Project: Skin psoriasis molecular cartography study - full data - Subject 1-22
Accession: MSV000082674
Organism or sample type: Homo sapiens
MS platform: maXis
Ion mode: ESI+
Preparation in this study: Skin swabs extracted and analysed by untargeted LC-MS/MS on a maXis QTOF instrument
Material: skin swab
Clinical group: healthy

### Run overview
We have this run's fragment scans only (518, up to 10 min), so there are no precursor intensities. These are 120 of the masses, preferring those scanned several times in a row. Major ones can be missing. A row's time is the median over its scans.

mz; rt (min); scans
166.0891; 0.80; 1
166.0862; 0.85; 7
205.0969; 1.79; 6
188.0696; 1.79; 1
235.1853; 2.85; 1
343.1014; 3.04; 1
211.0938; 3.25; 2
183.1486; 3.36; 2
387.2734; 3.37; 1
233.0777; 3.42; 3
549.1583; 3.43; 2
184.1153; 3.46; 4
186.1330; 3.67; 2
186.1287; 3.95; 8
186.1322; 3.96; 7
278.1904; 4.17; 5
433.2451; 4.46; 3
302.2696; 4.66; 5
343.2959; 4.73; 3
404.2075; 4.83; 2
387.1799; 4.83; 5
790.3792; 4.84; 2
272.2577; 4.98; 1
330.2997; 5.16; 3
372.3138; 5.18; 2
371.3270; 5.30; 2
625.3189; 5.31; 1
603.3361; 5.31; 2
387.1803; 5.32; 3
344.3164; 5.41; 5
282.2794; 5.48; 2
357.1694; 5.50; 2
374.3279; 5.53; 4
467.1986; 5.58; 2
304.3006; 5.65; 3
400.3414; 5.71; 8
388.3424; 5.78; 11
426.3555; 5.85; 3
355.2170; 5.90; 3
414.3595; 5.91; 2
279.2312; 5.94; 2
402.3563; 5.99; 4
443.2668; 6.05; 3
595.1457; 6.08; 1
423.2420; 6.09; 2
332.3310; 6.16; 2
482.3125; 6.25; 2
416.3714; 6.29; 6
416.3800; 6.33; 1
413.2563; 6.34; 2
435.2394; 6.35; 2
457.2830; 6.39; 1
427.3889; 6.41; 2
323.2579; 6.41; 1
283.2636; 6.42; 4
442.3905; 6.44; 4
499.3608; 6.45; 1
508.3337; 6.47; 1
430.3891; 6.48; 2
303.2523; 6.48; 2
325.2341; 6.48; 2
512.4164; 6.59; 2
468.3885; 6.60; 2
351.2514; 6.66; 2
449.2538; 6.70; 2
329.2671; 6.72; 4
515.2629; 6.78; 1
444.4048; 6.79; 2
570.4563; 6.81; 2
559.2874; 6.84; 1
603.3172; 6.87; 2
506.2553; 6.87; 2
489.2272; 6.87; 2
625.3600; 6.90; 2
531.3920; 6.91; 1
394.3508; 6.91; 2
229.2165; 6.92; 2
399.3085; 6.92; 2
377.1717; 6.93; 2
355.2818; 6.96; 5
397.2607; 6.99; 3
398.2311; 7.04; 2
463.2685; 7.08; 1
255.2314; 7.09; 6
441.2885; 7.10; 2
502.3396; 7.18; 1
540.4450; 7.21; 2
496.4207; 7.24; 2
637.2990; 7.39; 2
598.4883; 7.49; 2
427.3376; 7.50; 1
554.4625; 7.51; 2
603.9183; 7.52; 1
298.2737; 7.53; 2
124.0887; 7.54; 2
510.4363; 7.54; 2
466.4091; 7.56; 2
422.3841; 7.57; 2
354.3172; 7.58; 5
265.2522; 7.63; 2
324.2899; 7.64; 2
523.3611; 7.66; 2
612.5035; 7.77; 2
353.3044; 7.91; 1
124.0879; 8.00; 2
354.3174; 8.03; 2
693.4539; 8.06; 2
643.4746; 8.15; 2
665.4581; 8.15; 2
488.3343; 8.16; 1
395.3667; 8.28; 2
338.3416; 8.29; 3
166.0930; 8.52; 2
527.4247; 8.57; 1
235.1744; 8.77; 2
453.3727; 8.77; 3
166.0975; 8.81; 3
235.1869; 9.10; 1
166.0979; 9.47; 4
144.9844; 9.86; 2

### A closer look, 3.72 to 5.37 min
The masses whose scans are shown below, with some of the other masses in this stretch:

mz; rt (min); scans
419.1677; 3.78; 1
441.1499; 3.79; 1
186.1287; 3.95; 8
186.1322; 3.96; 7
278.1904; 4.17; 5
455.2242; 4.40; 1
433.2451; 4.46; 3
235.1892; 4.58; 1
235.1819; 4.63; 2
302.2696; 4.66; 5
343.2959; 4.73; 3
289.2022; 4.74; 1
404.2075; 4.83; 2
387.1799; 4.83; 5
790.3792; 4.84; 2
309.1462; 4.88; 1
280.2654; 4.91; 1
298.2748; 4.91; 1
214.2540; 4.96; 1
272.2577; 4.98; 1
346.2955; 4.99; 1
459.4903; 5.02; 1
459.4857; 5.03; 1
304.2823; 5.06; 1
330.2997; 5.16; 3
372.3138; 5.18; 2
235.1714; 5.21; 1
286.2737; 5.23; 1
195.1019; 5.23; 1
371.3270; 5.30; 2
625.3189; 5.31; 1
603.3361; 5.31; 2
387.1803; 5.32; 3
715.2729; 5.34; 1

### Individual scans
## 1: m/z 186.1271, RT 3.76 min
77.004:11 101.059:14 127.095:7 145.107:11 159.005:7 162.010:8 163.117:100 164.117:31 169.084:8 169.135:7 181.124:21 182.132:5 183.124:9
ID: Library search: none. No formula scored well.

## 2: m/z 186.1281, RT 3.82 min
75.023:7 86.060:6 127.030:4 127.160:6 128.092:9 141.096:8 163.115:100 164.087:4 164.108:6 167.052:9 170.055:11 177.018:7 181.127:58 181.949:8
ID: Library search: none. No formula scored well.

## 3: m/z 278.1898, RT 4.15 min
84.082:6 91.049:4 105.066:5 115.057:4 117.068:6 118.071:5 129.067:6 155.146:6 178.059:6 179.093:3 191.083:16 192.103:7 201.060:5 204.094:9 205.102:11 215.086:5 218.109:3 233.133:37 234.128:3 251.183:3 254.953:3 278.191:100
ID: Composition C20H24N+; not identified further.

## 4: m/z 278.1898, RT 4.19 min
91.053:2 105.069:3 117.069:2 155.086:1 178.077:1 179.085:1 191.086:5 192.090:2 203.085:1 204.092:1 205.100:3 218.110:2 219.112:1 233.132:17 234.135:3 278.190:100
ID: Composition C20H24N+; not identified further. Likely class: Dibenzocycloheptenes.
Peak assignments:
  91.053 C7H7+ (C13H17N lost)
  105.069 C8H9+ (C12H15N lost)
  117.069 C9H9+ (C11H15N lost)
  155.086 C12H11+ (C8H13N lost)
  179.085 C14H11+ (C6H13N lost)
  191.086 C15H11+ (C5H13N lost)
  205.100 C16H13+ (C4H11N lost)
  218.110 C17H14+•
  233.132 C18H17+ (C2H7N lost)
  278.190 C20H24N+ (precursor)

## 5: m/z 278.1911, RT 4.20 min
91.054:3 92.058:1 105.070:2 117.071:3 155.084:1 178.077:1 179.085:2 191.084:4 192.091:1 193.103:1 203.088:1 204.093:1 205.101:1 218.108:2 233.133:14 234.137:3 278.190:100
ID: Ion formula probably C20H24N+. A better scan would help confirm this.
Peak assignments:
  91.054 C7H7+ (C13H17N lost)
  105.070 C8H9+ (C12H15N lost)
  117.071 C9H9+ (C11H15N lost)
  179.085 C14H11+ (C6H13N lost)
  191.084 C15H11+ (C5H13N lost)
  205.101 C16H13+ (C4H11N lost)
  218.108 C17H14+•
  233.133 C18H17+ (C2H7N lost)
  278.190 C20H24N+ (precursor)

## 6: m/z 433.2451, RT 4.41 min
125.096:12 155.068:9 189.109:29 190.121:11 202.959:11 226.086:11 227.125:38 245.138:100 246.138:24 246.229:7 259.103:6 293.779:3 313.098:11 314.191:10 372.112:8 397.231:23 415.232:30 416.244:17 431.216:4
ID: Ion formula probably C21H37O9+. A better scan would help confirm this.

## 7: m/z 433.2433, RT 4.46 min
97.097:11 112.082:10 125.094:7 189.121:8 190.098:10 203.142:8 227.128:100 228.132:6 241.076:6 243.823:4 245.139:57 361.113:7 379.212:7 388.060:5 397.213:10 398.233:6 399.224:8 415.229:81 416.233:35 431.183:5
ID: Ion formula probably C21H37O9+.
Peak assignments:
  203.142 C14H19O+
  227.128 C12H19O4+
  245.139 C12H21O5+ (C9H16O4 lost)
  379.212 C21H31O6+ (3 H2O lost)

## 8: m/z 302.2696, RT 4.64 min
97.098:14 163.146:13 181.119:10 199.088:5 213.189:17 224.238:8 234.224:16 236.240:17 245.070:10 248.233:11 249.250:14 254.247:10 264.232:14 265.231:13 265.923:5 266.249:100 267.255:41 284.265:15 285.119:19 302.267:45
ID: Ion formula probably C17H36NO3+.

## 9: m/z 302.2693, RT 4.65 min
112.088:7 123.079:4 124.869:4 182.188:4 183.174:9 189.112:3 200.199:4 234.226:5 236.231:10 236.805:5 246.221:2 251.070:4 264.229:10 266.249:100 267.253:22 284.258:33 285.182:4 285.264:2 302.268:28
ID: Likely formula C17H35NO3 ([M+H]+, ion C17H36NO3+). A better scan would help confirm this.
Peak assignments:
  183.174 C12H23O+ (C5H13NO2 lost)
  200.199 C12H26NO+ (C5H10O2 lost)
  266.249 C17H32NO+ (2 H2O lost)
  284.258 C17H34NO2+ (H2O lost)
  302.268 C17H36NO3+ (precursor)
Candidates for C17H35NO3 [M+H]+, with the chance of each:
  0.06 2-dodecyl-5-(hydroxymethyl)pyrrolidine-3,4-diol, CCCCCCCCCCCCC1NC(CO)C(O)C1O
  0.04 2-(hydroxymethyl)-6-undecylpiperidine-3,4-diol, CCCCCCCCCCCC1CC(O)C(O)C(CO)N1
  0.90 other

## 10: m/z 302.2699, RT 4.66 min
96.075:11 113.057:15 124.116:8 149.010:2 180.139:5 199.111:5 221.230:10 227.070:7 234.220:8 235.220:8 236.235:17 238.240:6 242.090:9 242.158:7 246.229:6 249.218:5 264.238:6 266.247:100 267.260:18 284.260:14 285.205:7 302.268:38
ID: Likely formula C17H35NO3 ([M+H]+, ion C17H36NO3+).
Peak assignments:
  234.220 C16H28N+
  266.247 C17H32NO+ (2 H2O lost)
  284.260 C17H34NO2+ (H2O lost)
  302.268 C17H36NO3+ (precursor)
Candidates for C17H35NO3 [M+H]+, with the chance of each:
  0.17 2-dodecyl-5-(hydroxymethyl)pyrrolidine-3,4-diol, CCCCCCCCCCCCC1NC(CO)C(O)C1O
  0.11 2-(hydroxymethyl)-6-undecylpiperidine-3,4-diol, CCCCCCCCCCCC1CC(O)C(O)C(CO)N1
  0.05 2-dodecylpiperidine-3,4,5-triol, CCCCCCCCCCCCC1NCC(O)C(O)C1O
  0.04 5-dodecoxypiperidine-3,4-diol, CCCCCCCCCCCCOC1CNCC(O)C1O
  0.63 other

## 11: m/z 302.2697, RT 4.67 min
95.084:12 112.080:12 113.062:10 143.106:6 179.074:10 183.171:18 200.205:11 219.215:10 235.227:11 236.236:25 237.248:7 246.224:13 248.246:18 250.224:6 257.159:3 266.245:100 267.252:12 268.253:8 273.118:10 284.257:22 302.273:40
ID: Composition C17H36NO3+; not identified further. A better scan would help confirm this.

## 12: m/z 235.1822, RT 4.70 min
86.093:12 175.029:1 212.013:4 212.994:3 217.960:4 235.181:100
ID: Composition C14H23N2O+; not identified further. A better scan would help confirm this.

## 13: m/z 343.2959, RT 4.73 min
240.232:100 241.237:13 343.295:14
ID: Composition C19H39N2O3+; not identified further.
Peak assignments:
  240.232 C15H30NO+ (C4H9NO2 lost)
  343.295 C19H39N2O3+ (precursor)

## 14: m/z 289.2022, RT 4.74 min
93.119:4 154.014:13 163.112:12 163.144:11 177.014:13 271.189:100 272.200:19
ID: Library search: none. Candidate ion formulas, none certain: C15H29O5+, score 0.56; C16H25N4O+, score 0.43. Top candidate: [M+H]+ of C15H28O5.

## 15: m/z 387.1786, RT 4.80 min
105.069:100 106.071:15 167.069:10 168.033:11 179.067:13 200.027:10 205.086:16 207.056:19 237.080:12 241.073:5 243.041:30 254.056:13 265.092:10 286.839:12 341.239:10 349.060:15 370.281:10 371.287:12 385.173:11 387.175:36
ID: Composition C22H27O6+; not identified further. A better scan would help confirm this.

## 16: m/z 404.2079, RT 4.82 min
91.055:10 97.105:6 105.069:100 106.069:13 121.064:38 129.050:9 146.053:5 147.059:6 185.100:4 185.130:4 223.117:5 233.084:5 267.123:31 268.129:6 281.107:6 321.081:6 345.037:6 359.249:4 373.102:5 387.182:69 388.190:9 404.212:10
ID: Likely formula C22H26O6 ([M+NH4]+, ion C22H30NO6+).
Peak assignments:
  105.069 C8H9+
  121.064 C8H9O+
  223.117 C9H19O6+ (C13H11N lost)
  267.123 C14H19O5+ (C8H11NO lost)
  387.182 C22H27O6+ (NH3 lost)
Candidates for C22H26O6 [M+NH4]+, with the chance of each:
  0.47 Cc1ccc(C2OC3COC(c4ccc(C)cc4)OC3C(C(O)CO)O2)cc1
  0.06 Cc1cccc(C2OC3COC(c4cccc(C)c4)OC3C(C(O)CO)O2)c1
  0.05 Cc1ccccc1C1OC2COC(c3ccccc3C)OC2C(C(O)CO)O1
  0.04 Cc1ccc(C2OCC(C3OC(c4ccc(C)cc4)OC3C(O)CO)O2)cc1
  0.38 other

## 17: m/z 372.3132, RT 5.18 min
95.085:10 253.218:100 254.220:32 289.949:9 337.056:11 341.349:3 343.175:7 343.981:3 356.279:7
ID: Ion formula probably C21H42NO4+.
Peak assignments:
  95.085 C7H11+
  253.218 C16H29O2+ (C5H13NO2 lost)
  356.279 C20H38NO4+ (CH4 lost)
Candidates for C21H42NO4 [M]+, with the chance of each:
  0.10 CCCCCCCCCCCC(CC(=O)OCC[N+](C)(C)C)OC(C)=O (in silico)
  0.03 CCCCC=CCCCCCCCC(=O)OCC[N+](C)(CCO)CCO (in silico)
  0.87 other

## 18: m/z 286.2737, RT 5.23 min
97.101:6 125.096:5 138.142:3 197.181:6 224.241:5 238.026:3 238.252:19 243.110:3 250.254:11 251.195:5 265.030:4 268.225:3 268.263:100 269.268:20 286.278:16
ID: [M+H]+ of C17H35NO2; a weak lead is 1-aminoheptadec-3-ene-1,2-diol, CCCCCCCCCCCCCC=CC(O)C(N)O or something close to it.
Peak assignments:
  97.101 C7H13+ (C10H23NO2 lost)
  125.096 C8H13O+
  238.252 C16H32N+ (CH4O2 lost)
  250.254 C17H32N+ (2 H2O lost)
  268.263 C17H34NO+ (H2O lost)

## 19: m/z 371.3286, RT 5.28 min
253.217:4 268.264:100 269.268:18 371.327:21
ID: Ion formula probably C21H43N2O3+.
Peak assignments:
  268.264 C17H34NO+ (C4H9NO2 lost)
  371.327 C21H43N2O3+ (precursor)

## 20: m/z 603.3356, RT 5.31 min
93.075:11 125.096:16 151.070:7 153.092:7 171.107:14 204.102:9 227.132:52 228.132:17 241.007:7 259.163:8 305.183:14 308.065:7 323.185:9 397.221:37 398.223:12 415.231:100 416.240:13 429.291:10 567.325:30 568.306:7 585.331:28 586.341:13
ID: Ion formula probably C30H51O12+. A better scan would help confirm this.
Peak assignments:
  125.096 C8H13O+
  153.092 C9H13O2+
  323.185 C18H27O5+
  397.221 C21H33O7+
  415.231 C21H35O8+ (C9H16O4 lost)
  416.240 C21H36O8+•
  585.331 C30H49O11+ (H2O lost)

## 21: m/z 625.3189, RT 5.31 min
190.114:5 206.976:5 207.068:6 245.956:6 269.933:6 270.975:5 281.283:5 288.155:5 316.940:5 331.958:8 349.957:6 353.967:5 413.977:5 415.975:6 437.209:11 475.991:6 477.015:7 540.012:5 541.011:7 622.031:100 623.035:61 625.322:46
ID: Ion formula probably C30H50NaO12+. A better scan would help confirm this. Some main peaks are unassigned, so the spectrum may be mixed.

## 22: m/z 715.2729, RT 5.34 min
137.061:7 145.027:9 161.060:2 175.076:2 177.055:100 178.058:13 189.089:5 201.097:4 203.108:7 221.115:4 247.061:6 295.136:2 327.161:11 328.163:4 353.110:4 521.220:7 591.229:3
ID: Ion formula probably C40H43O12+. A better scan would help confirm this.
Peak assignments:
  177.055 C10H9O3+
  247.061 C13H11O5+
  327.161 C20H23O4+
  353.110 C13H21O11+
  521.220 C30H33O8+ (C10H10O4 lost)
Candidates for C40H42O12 [M+H]+, with the chance of each:
  0.28 COc1cc(C=CC(=O)OCC(Cc2ccc(O)c(OC)c2)C(COC(=O)C=Cc2ccc(O)c(OC)c2)Cc2ccc(O)c(OC)c2)ccc1O
  0.06 COc1ccc(C=CC(=O)OCC(Cc2ccc(O)c(OC)c2)C(COC(=O)C=Cc2ccc(O)c(OC)c2)Cc2ccc(O)c(OC)c2)cc1O
  0.03 COc1cc(C=CC(=O)Oc2ccc(CC(CO)C(CO)Cc3ccc(OC(=O)C=Cc4ccc(O)c(OC)c4)c(OC)c3)cc2OC)ccc1O
  0.63 other

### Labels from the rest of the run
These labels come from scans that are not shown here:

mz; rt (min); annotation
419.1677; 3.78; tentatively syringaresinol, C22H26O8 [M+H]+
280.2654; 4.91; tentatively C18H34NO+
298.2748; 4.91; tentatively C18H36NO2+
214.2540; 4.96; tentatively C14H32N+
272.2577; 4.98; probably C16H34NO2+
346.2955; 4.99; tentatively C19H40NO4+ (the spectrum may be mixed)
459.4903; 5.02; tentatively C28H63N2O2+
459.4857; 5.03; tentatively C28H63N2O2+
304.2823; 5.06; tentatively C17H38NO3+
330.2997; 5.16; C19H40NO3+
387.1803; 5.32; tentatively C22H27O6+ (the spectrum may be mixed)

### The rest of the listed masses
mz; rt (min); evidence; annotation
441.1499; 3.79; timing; probably [M+Na]+ of the molecule that gives 419.1677 (tentatively syringaresinol)
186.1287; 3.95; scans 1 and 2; not assigned
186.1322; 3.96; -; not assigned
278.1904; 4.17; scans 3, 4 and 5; probably C20H24N+
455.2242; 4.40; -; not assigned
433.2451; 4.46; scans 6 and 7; tentatively C21H37O9+
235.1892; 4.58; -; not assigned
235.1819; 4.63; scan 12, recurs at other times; probably C14H23N2O+ (perhaps background, or a peak's tail)
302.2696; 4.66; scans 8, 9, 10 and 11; probably C17H35NO3 [M+H]+
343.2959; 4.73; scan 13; C19H39N2O3+
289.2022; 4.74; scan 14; not assigned
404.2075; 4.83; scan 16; probably C22H26O6 [M+NH4]+
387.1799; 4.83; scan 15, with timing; probably [M+H]+ of the molecule that gives 404.2075 (C22H26O6)
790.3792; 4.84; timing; probably [2M+NH4]+ of the molecule that gives 404.2075 (C22H26O6)
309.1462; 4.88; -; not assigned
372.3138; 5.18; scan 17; tentatively C21H42NO4+
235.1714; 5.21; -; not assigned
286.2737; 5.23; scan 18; tentatively 1-aminoheptadec-3-ene-1,2-diol or an isomer, C17H35NO2 [M+H]+
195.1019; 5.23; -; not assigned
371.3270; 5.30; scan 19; tentatively C21H43N2O3+
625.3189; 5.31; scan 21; tentatively C30H50NaO12+ (the spectrum may be mixed)
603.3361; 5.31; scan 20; tentatively C30H51O12+
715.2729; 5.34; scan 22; tentatively C40H43O12+

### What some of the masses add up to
- At 3.78 min, 2 masses probably come from one molecule, tentatively syringaresinol (C22H26O8): 419.1677 [M+H]+ and 441.1499 [M+Na]+.
- At 4.83 min, 3 masses probably come from one molecule, C22H26O6: 404.2075 [M+NH4]+, 387.1799 [M+H]+ and 790.3792 [2M+NH4]+.